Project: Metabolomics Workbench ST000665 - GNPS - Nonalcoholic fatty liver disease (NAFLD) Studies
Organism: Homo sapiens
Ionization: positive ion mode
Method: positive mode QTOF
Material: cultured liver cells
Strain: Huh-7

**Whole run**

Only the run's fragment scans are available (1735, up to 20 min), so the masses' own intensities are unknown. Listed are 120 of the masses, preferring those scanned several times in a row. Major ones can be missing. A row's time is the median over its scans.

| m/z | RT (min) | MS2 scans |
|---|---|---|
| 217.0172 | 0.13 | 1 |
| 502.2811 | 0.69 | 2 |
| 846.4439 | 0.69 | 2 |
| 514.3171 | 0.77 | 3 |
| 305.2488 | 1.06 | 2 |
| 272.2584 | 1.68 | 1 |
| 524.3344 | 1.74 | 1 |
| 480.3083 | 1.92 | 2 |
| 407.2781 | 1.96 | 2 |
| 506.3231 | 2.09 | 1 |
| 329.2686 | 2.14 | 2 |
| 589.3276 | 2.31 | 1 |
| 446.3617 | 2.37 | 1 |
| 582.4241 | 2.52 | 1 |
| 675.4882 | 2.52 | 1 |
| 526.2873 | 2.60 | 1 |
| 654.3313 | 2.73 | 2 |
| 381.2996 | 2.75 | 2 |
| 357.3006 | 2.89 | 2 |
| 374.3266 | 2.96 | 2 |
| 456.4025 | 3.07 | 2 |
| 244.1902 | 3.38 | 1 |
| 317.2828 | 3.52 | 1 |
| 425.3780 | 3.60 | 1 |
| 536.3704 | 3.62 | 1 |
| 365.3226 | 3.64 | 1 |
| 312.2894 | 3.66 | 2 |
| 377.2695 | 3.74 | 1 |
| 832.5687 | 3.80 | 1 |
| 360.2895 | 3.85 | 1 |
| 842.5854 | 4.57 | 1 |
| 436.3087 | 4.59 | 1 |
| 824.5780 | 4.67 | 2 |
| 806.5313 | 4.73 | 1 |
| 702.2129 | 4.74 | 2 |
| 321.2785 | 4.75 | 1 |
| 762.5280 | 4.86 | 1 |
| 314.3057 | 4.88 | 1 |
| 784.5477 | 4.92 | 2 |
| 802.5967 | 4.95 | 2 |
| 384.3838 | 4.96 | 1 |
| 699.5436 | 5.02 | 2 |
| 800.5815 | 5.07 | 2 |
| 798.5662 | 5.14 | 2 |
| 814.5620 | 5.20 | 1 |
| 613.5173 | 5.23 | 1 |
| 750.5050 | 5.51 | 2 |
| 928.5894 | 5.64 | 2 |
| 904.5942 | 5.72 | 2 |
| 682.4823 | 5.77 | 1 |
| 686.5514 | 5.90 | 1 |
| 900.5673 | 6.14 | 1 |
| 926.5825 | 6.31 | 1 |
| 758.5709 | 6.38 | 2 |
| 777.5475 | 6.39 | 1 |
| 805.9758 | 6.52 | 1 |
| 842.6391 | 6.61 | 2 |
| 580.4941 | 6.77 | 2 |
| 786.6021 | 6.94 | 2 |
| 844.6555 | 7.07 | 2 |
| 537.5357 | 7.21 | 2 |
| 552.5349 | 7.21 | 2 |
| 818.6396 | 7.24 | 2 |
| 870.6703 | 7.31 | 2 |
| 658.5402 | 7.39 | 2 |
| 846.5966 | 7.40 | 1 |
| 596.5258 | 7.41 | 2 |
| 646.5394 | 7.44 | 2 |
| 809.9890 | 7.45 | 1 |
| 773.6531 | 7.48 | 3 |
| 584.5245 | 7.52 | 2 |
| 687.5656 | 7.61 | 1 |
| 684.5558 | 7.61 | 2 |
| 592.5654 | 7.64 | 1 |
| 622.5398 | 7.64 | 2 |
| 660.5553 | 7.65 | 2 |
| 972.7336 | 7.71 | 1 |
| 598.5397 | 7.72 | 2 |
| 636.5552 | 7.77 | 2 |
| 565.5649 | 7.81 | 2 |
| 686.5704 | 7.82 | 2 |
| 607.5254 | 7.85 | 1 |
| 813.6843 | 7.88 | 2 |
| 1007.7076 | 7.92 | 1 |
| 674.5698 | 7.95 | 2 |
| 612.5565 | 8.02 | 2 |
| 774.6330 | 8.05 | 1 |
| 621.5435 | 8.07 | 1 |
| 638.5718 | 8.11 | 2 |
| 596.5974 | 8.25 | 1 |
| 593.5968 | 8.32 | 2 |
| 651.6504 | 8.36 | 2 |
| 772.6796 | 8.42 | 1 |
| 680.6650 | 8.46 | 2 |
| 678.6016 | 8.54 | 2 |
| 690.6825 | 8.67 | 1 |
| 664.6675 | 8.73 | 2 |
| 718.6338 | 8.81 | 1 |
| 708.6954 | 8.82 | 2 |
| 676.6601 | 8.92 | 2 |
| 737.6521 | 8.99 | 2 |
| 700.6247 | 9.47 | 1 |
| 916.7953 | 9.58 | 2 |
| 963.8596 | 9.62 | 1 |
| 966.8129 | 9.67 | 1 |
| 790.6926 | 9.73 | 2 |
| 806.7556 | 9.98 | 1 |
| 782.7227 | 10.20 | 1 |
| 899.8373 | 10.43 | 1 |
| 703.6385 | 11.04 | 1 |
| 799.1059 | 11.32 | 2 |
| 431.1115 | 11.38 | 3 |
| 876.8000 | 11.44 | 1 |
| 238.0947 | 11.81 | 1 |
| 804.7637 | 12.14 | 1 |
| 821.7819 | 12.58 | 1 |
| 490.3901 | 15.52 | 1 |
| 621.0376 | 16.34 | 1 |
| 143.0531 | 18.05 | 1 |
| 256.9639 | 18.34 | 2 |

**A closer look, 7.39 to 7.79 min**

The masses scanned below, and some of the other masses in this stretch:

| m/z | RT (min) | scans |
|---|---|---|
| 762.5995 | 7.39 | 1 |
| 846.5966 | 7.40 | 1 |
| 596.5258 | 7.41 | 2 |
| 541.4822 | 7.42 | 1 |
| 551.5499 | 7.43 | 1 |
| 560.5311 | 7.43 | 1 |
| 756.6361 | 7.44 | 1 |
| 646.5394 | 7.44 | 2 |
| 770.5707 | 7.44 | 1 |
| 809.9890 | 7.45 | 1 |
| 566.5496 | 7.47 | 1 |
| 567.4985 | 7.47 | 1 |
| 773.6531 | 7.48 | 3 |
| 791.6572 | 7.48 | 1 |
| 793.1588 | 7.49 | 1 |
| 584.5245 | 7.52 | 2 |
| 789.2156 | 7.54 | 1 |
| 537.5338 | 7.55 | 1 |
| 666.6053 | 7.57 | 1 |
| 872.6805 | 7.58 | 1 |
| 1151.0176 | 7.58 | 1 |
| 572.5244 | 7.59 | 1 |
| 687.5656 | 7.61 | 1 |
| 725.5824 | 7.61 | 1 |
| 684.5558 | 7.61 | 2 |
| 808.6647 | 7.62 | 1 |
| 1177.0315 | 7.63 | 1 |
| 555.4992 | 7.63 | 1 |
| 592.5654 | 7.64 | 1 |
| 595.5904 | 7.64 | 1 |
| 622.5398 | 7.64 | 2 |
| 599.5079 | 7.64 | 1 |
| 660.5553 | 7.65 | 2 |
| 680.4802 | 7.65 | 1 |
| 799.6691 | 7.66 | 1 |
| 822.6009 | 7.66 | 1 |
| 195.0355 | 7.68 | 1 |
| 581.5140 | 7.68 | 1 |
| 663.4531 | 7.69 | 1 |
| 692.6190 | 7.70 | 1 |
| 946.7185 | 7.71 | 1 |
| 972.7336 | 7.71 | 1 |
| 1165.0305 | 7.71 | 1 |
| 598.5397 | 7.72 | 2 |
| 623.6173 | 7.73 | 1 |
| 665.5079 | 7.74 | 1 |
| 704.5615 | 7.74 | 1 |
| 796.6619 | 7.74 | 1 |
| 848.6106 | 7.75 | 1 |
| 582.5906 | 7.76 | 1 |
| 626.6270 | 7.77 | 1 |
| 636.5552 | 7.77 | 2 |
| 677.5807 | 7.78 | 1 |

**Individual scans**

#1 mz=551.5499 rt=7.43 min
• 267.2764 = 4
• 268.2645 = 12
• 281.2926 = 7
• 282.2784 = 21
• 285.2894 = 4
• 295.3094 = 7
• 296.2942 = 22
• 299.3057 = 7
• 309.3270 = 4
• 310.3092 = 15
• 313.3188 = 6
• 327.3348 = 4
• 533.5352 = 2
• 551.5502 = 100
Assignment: [M+H]+ of C35H70N2O2; a weak lead is N-[2-(hexadecanoylamino)ethyl]heptadecanamide, CCCCCCCCCCCCCCCCC(=O)NCCNC(=O)CCCCCCCCCCCCCCC or something close to it. Estimated probability 0.57. Class: Fatty Acyls.
Peaks: 551.5502 precursor; 310.3092 C20H40NO+; 309.3270 C20H41N2+; 299.3057 C18H39N2O+; 296.2942 C19H38NO+; 285.2894 C17H37N2O+; 282.2784 C18H36NO+; 268.2645 C17H34NO+

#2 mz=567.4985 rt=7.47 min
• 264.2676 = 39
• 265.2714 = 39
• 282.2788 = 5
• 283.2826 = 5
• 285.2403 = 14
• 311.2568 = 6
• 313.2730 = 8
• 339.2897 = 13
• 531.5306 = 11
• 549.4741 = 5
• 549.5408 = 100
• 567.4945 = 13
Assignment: Composition C35H67O5+; not identified further. Much of the strong signal is not assigned to this ion.

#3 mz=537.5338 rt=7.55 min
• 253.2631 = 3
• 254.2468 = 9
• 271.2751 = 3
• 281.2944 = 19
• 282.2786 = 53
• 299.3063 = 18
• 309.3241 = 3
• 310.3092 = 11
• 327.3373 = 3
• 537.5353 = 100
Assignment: [M+H]+ of C34H68N2O2; a weak lead is N-[2-(hexadecanoylamino)ethyl]hexadecanamide, CCCCCCCCCCCCCCCC(=O)NCCNC(=O)CCCCCCCCCCCCCCC or something close to it. Estimated probability 0.57. Class: Fatty Acyls.
Peaks: 537.5353 precursor; 327.3373 C20H43N2O+; 310.3092 C20H40NO+; 299.3063 C18H39N2O+; 282.2786 C18H36NO+; 281.2944 C18H37N2+; 271.2751 C16H35N2O+; 254.2468 C16H32NO+; 253.2631 C16H33N2+

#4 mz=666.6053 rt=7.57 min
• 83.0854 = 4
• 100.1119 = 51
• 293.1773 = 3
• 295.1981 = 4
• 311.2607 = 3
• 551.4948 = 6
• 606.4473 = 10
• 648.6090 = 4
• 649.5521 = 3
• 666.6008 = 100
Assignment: Best ion formula, uncertain: C41H80NO5+. Estimated probability 0.65.
Possible structures for C41H79NO5 [M+H]+ (probability): CCCCCCCCC=CCCCCCCCC(=O)OC(COCCN(CC)CC)COC(=O)CCCCCCCCCCCCC (38%); CCCCCCC=CCCCCCCCC(=O)OCC(COCCN(CC)CC)OC(=O)CCCCCCCCCCCCCCC (in silico) (3%); none of these (59%)
Peaks: 666.6008 precursor; 100.1119 C6H14N+; 83.0854 C6H11+

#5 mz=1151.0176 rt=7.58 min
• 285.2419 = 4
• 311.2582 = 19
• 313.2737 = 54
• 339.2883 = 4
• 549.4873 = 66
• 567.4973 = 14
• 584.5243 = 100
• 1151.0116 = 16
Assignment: Best ion formula, uncertain: C70H136NO10+. Another ion of the same compound would help confirm this. Much of the strong signal is not assigned to this ion.

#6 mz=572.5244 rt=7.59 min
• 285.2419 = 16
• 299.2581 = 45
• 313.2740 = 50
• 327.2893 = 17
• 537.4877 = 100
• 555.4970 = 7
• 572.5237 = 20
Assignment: DG 31:0, C34H66O5, [M+NH4]+; diacylglycerol by its class-specific fragments. Sum composition; the individual chains are not resolved.
Peaks: 572.5237 precursor; 555.4970 C34H67O5+ (NH3 lost); 537.4877 C34H65O4+ (H2O + NH3 lost); 327.2893 C20H39O3+; 313.2740 C19H37O3+; 299.2581 C18H35O3+; 285.2419 C17H33O3+

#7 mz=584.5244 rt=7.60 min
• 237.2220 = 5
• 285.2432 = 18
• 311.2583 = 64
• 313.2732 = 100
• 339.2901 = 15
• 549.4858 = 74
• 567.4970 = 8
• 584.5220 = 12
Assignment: Level 3: DG 16:0_16:1 | C35H66O5 | [M+NH4]+.
Peaks: 584.5220 precursor; 567.4970 C35H67O5+ (NH3 lost); 549.4858 C35H65O4+ (H2O + NH3 lost); 339.2901 C21H39O3+; 313.2732 C19H37O3+; 311.2583 C19H35O3+; 285.2432 C17H33O3+; 237.2220 C16H29O+

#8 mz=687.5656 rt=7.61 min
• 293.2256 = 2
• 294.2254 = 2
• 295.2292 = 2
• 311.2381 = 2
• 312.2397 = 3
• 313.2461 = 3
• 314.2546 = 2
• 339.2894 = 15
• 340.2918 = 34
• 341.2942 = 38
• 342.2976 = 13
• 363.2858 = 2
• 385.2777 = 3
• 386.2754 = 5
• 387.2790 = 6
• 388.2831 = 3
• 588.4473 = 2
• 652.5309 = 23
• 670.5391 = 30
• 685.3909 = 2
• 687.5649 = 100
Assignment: Best ion formula, uncertain: C42H75N2O5+. Another ion of the same compound would help confirm this. Estimated probability 0.78.
Peaks: 687.5649 precursor; 670.5391 C42H72NO5+ (NH3 lost); 652.5309 C42H70NO4+ (H2O + NH3 lost); 388.2831 C24H38NO3+; 387.2790 C24H37NO3+•; 363.2858 C18H39N2O5+; 341.2942 C23H37N2+; 339.2894 C21H39O3+; 311.2381 C22H31O+; 293.2256 C22H29+

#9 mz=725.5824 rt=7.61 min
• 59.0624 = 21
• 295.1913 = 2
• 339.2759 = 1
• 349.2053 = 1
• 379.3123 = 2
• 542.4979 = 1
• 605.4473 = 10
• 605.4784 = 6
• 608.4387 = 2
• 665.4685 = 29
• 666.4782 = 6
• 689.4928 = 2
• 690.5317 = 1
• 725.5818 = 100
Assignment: Composition C45H77N2O5+; not identified further. Another ion of the same compound would help confirm this.

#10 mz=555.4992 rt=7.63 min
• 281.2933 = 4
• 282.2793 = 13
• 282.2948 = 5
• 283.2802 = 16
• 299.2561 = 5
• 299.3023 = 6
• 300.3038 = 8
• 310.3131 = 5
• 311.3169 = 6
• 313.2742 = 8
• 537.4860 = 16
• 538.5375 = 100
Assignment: Appears at about the same time as scan 6, and the two masses fit one molecule, C34H66O5, as [M+NH4]+ there and [M+H]+ here. That would make the ion C34H67O5+.

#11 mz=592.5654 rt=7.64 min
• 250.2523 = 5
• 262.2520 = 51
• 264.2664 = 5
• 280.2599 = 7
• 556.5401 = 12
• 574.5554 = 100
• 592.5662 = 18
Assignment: A weak lead: Cer 38:2;O2, C38H73NO3, [M+H]+. Estimated probability 0.59.
Peaks: 592.5662 precursor; 574.5554 C38H72NO2+ (H2O lost); 262.2520 C18H32N+; 250.2523 C17H32N+

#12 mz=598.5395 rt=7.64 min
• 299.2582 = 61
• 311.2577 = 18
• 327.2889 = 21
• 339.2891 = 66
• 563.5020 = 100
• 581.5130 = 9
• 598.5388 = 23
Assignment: DG 15:0_18:1, C36H68O5, [M+NH4]+; diacylglycerol by its class-specific fragments.
Peaks: 598.5388 precursor; 581.5130 C36H69O5+ (NH3 lost); 563.5020 C36H67O4+ (H2O + NH3 lost); 339.2891 C21H39O3+; 327.2889 C20H39O3+; 311.2577 C19H35O3+; 299.2582 C18H35O3+

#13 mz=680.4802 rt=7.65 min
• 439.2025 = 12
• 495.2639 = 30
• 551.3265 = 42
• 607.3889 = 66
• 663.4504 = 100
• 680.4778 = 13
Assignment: Composition C42H67NO4P+; not identified further. Estimated probability 0.91. Class: Organic phosphoric acids and derivatives.
Peaks: 680.4778 precursor; 607.3889 C38H56O4P+ (C4H11N lost); 551.3265 C34H48O4P+; 495.2639 C30H40O4P+; 439.2025 C26H32O4P+

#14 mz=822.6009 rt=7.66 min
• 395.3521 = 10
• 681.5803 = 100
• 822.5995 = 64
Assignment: Composition C47H85NO8P+; not identified further.

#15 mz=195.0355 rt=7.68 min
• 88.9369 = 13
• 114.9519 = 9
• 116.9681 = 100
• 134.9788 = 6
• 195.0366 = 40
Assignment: Reads as inorganic or metal-containing ion. Estimated probability 0.80.

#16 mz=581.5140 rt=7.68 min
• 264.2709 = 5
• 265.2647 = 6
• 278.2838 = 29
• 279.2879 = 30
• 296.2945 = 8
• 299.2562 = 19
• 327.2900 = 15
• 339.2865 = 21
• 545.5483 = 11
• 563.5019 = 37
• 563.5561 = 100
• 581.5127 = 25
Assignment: Appears at about the same time as scan 12, and together they fit one molecule, C36H68O5, as [M+NH4]+ there and [M+H]+ here. The ion is then C36H69O5+.

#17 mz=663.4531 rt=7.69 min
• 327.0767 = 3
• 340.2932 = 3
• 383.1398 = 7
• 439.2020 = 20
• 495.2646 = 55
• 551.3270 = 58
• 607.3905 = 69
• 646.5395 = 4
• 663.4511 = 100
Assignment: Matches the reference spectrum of Tris(2,4-di-tert-butylphenyl)phosphate. Formula C42H63O4P, ion [M+H]+, structure CC(C)(C)c1ccc(OP(=O)(Oc2ccc(C(C)(C)C)cc2C(C)(C)C)Oc2ccc(C(C)(C)C)cc2C(C)(C)C)c(C(C)(C)C)c1. Class: Organic phosphoric acids and derivatives.
Peaks: 663.4511 precursor; 607.3905 C38H56O4P+ (C4H8 lost); 551.3270 C34H48O4P+; 495.2646 C30H40O4P+; 439.2020 C26H32O4P+; 383.1398 C22H24O4P+

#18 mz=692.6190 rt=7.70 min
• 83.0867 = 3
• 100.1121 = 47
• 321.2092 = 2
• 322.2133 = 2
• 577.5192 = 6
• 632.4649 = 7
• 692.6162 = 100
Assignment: Ion C43H82NO5+, likely [M+H]+ of C43H81NO5; structure open. Estimated probability 0.80.
Peaks: 692.6162 precursor; 577.5192 C37H69O4+; 100.1121 C6H14N+; 83.0867 C6H11+

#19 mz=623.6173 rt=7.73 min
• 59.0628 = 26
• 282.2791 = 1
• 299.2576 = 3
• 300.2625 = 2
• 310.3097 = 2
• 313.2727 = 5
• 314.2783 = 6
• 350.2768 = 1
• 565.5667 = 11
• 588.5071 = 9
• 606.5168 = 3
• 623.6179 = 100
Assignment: Best ion formula, uncertain: C38H79N4O2+. Another ion of the same compound would help confirm this.

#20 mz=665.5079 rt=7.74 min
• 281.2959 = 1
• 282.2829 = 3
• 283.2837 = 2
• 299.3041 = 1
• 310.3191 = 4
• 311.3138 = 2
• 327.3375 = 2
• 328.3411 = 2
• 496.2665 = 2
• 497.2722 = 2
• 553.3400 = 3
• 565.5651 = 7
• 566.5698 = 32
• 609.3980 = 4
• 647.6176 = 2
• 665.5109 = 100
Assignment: Composition C41H70NaO5+; not identified further. Another ion of the same compound would help confirm this.

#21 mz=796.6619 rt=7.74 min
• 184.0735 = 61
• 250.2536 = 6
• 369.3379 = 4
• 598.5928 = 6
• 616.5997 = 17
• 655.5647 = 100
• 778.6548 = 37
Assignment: Mass differences fit H2O to 778.6548, C6H12O6 to 616.5997.

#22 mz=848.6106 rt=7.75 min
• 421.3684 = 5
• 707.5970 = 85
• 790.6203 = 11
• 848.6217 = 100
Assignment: Composition C49H87NO8P+; not identified further.

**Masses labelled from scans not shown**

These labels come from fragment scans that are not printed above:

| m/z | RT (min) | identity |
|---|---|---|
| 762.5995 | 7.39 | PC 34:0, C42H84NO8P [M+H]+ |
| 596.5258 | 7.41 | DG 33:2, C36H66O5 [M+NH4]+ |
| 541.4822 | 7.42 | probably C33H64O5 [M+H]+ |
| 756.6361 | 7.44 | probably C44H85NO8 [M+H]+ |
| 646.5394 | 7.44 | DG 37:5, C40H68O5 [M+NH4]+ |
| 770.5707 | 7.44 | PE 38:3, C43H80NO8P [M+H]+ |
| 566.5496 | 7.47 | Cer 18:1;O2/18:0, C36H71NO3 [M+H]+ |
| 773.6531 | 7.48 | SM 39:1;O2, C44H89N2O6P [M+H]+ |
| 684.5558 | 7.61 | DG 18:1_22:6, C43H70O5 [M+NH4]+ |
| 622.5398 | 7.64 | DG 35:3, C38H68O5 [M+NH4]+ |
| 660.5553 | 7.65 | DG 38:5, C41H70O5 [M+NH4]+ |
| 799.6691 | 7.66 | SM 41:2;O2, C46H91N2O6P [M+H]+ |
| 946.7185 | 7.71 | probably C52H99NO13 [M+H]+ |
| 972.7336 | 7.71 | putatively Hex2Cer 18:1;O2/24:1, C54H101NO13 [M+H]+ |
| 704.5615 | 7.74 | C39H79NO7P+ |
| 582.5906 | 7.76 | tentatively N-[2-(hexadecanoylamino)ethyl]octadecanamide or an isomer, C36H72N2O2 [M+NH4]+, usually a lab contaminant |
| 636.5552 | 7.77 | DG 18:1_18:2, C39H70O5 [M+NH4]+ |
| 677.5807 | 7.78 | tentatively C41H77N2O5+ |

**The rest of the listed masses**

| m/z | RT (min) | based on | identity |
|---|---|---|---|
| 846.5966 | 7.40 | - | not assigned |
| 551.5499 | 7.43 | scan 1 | tentatively N-[2-(hexadecanoylamino)ethyl]heptadecanamide or an isomer, C35H70N2O2 [M+H]+, usually a lab contaminant |
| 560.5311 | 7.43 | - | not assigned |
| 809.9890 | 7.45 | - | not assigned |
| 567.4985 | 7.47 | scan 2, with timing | probably [M+H]+ of the molecule that gives 584.5245 (DG 16:0_16:1) |
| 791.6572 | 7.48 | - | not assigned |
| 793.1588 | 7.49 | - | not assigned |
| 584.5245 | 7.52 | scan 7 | DG 16:0_16:1, C35H66O5 [M+NH4]+ |
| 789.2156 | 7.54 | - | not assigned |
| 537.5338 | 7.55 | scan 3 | tentatively N-[2-(hexadecanoylamino)ethyl]hexadecanamide or an isomer, C34H68N2O2 [M+H]+, usually a lab contaminant |
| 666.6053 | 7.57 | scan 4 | tentatively C41H80NO5+ |
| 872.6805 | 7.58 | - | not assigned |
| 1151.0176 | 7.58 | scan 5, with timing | probably [2M+NH4]+ of the molecule that gives 584.5245 (DG 16:0_16:1) |
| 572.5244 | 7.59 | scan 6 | DG 31:0, C34H66O5 [M+NH4]+ |
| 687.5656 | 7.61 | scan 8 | tentatively C42H75N2O5+ |
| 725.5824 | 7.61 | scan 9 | probably C45H77N2O5+ |
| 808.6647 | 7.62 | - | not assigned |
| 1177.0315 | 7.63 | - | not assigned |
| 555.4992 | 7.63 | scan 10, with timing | probably [M+H]+ of the molecule that gives 572.5244 (DG 31:0) |
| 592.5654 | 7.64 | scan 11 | tentatively Cer 38:2;O2, C38H73NO3 [M+H]+ |
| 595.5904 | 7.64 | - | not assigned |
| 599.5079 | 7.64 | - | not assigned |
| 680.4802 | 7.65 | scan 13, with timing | probably [M+NH4]+ of the molecule that gives 663.4531 (putatively Tris(2,4-di-tert-butylphenyl)phosphate), usually a lab contaminant |
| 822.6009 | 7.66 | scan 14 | probably C47H85NO8P+ |
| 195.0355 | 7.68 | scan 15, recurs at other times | probably an inorganic or metal-containing ion (perhaps background, or a peak's tail) |
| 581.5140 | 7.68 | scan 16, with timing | probably [M+H]+ of the molecule that gives 598.5397 (DG 15:0_18:1) |
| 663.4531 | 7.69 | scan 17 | putatively Tris(2,4-di-tert-butylphenyl)phosphate, C42H63O4P [M+H]+, usually a lab contaminant |
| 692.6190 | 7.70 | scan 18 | probably C43H81NO5 [M+H]+ |
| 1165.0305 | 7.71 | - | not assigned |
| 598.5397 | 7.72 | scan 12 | DG 15:0_18:1, C36H68O5 [M+NH4]+ |
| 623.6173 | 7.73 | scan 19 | tentatively C38H79N4O2+ |
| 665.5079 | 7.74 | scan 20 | probably C41H70NaO5+ |
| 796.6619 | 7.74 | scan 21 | not assigned |
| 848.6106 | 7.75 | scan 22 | probably C49H87NO8P+ |
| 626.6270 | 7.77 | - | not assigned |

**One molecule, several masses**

- At 7.52 min, 3 masses probably come from one molecule, DG 16:0_16:1 (C35H66O5): 584.5245 [M+NH4]+, 567.4985 [M+H]+ and 1151.0176 [2M+NH4]+.
- At 7.59 min, 2 masses probably come from one molecule, DG 31:0 (C34H66O5): 572.5244 [M+NH4]+ and 555.4992 [M+H]+.
- At 7.69 min, 2 masses probably come from one molecule, putatively Tris(2,4-di-tert-butylphenyl)phosphate (C42H63O4P), usually a lab contaminant: 663.4531 [M+H]+ and 680.4802 [M+NH4]+.
- At 7.72 min, 2 masses probably come from one molecule, DG 15:0_18:1 (C36H68O5): 598.5397 [M+NH4]+ and 581.5140 [M+H]+.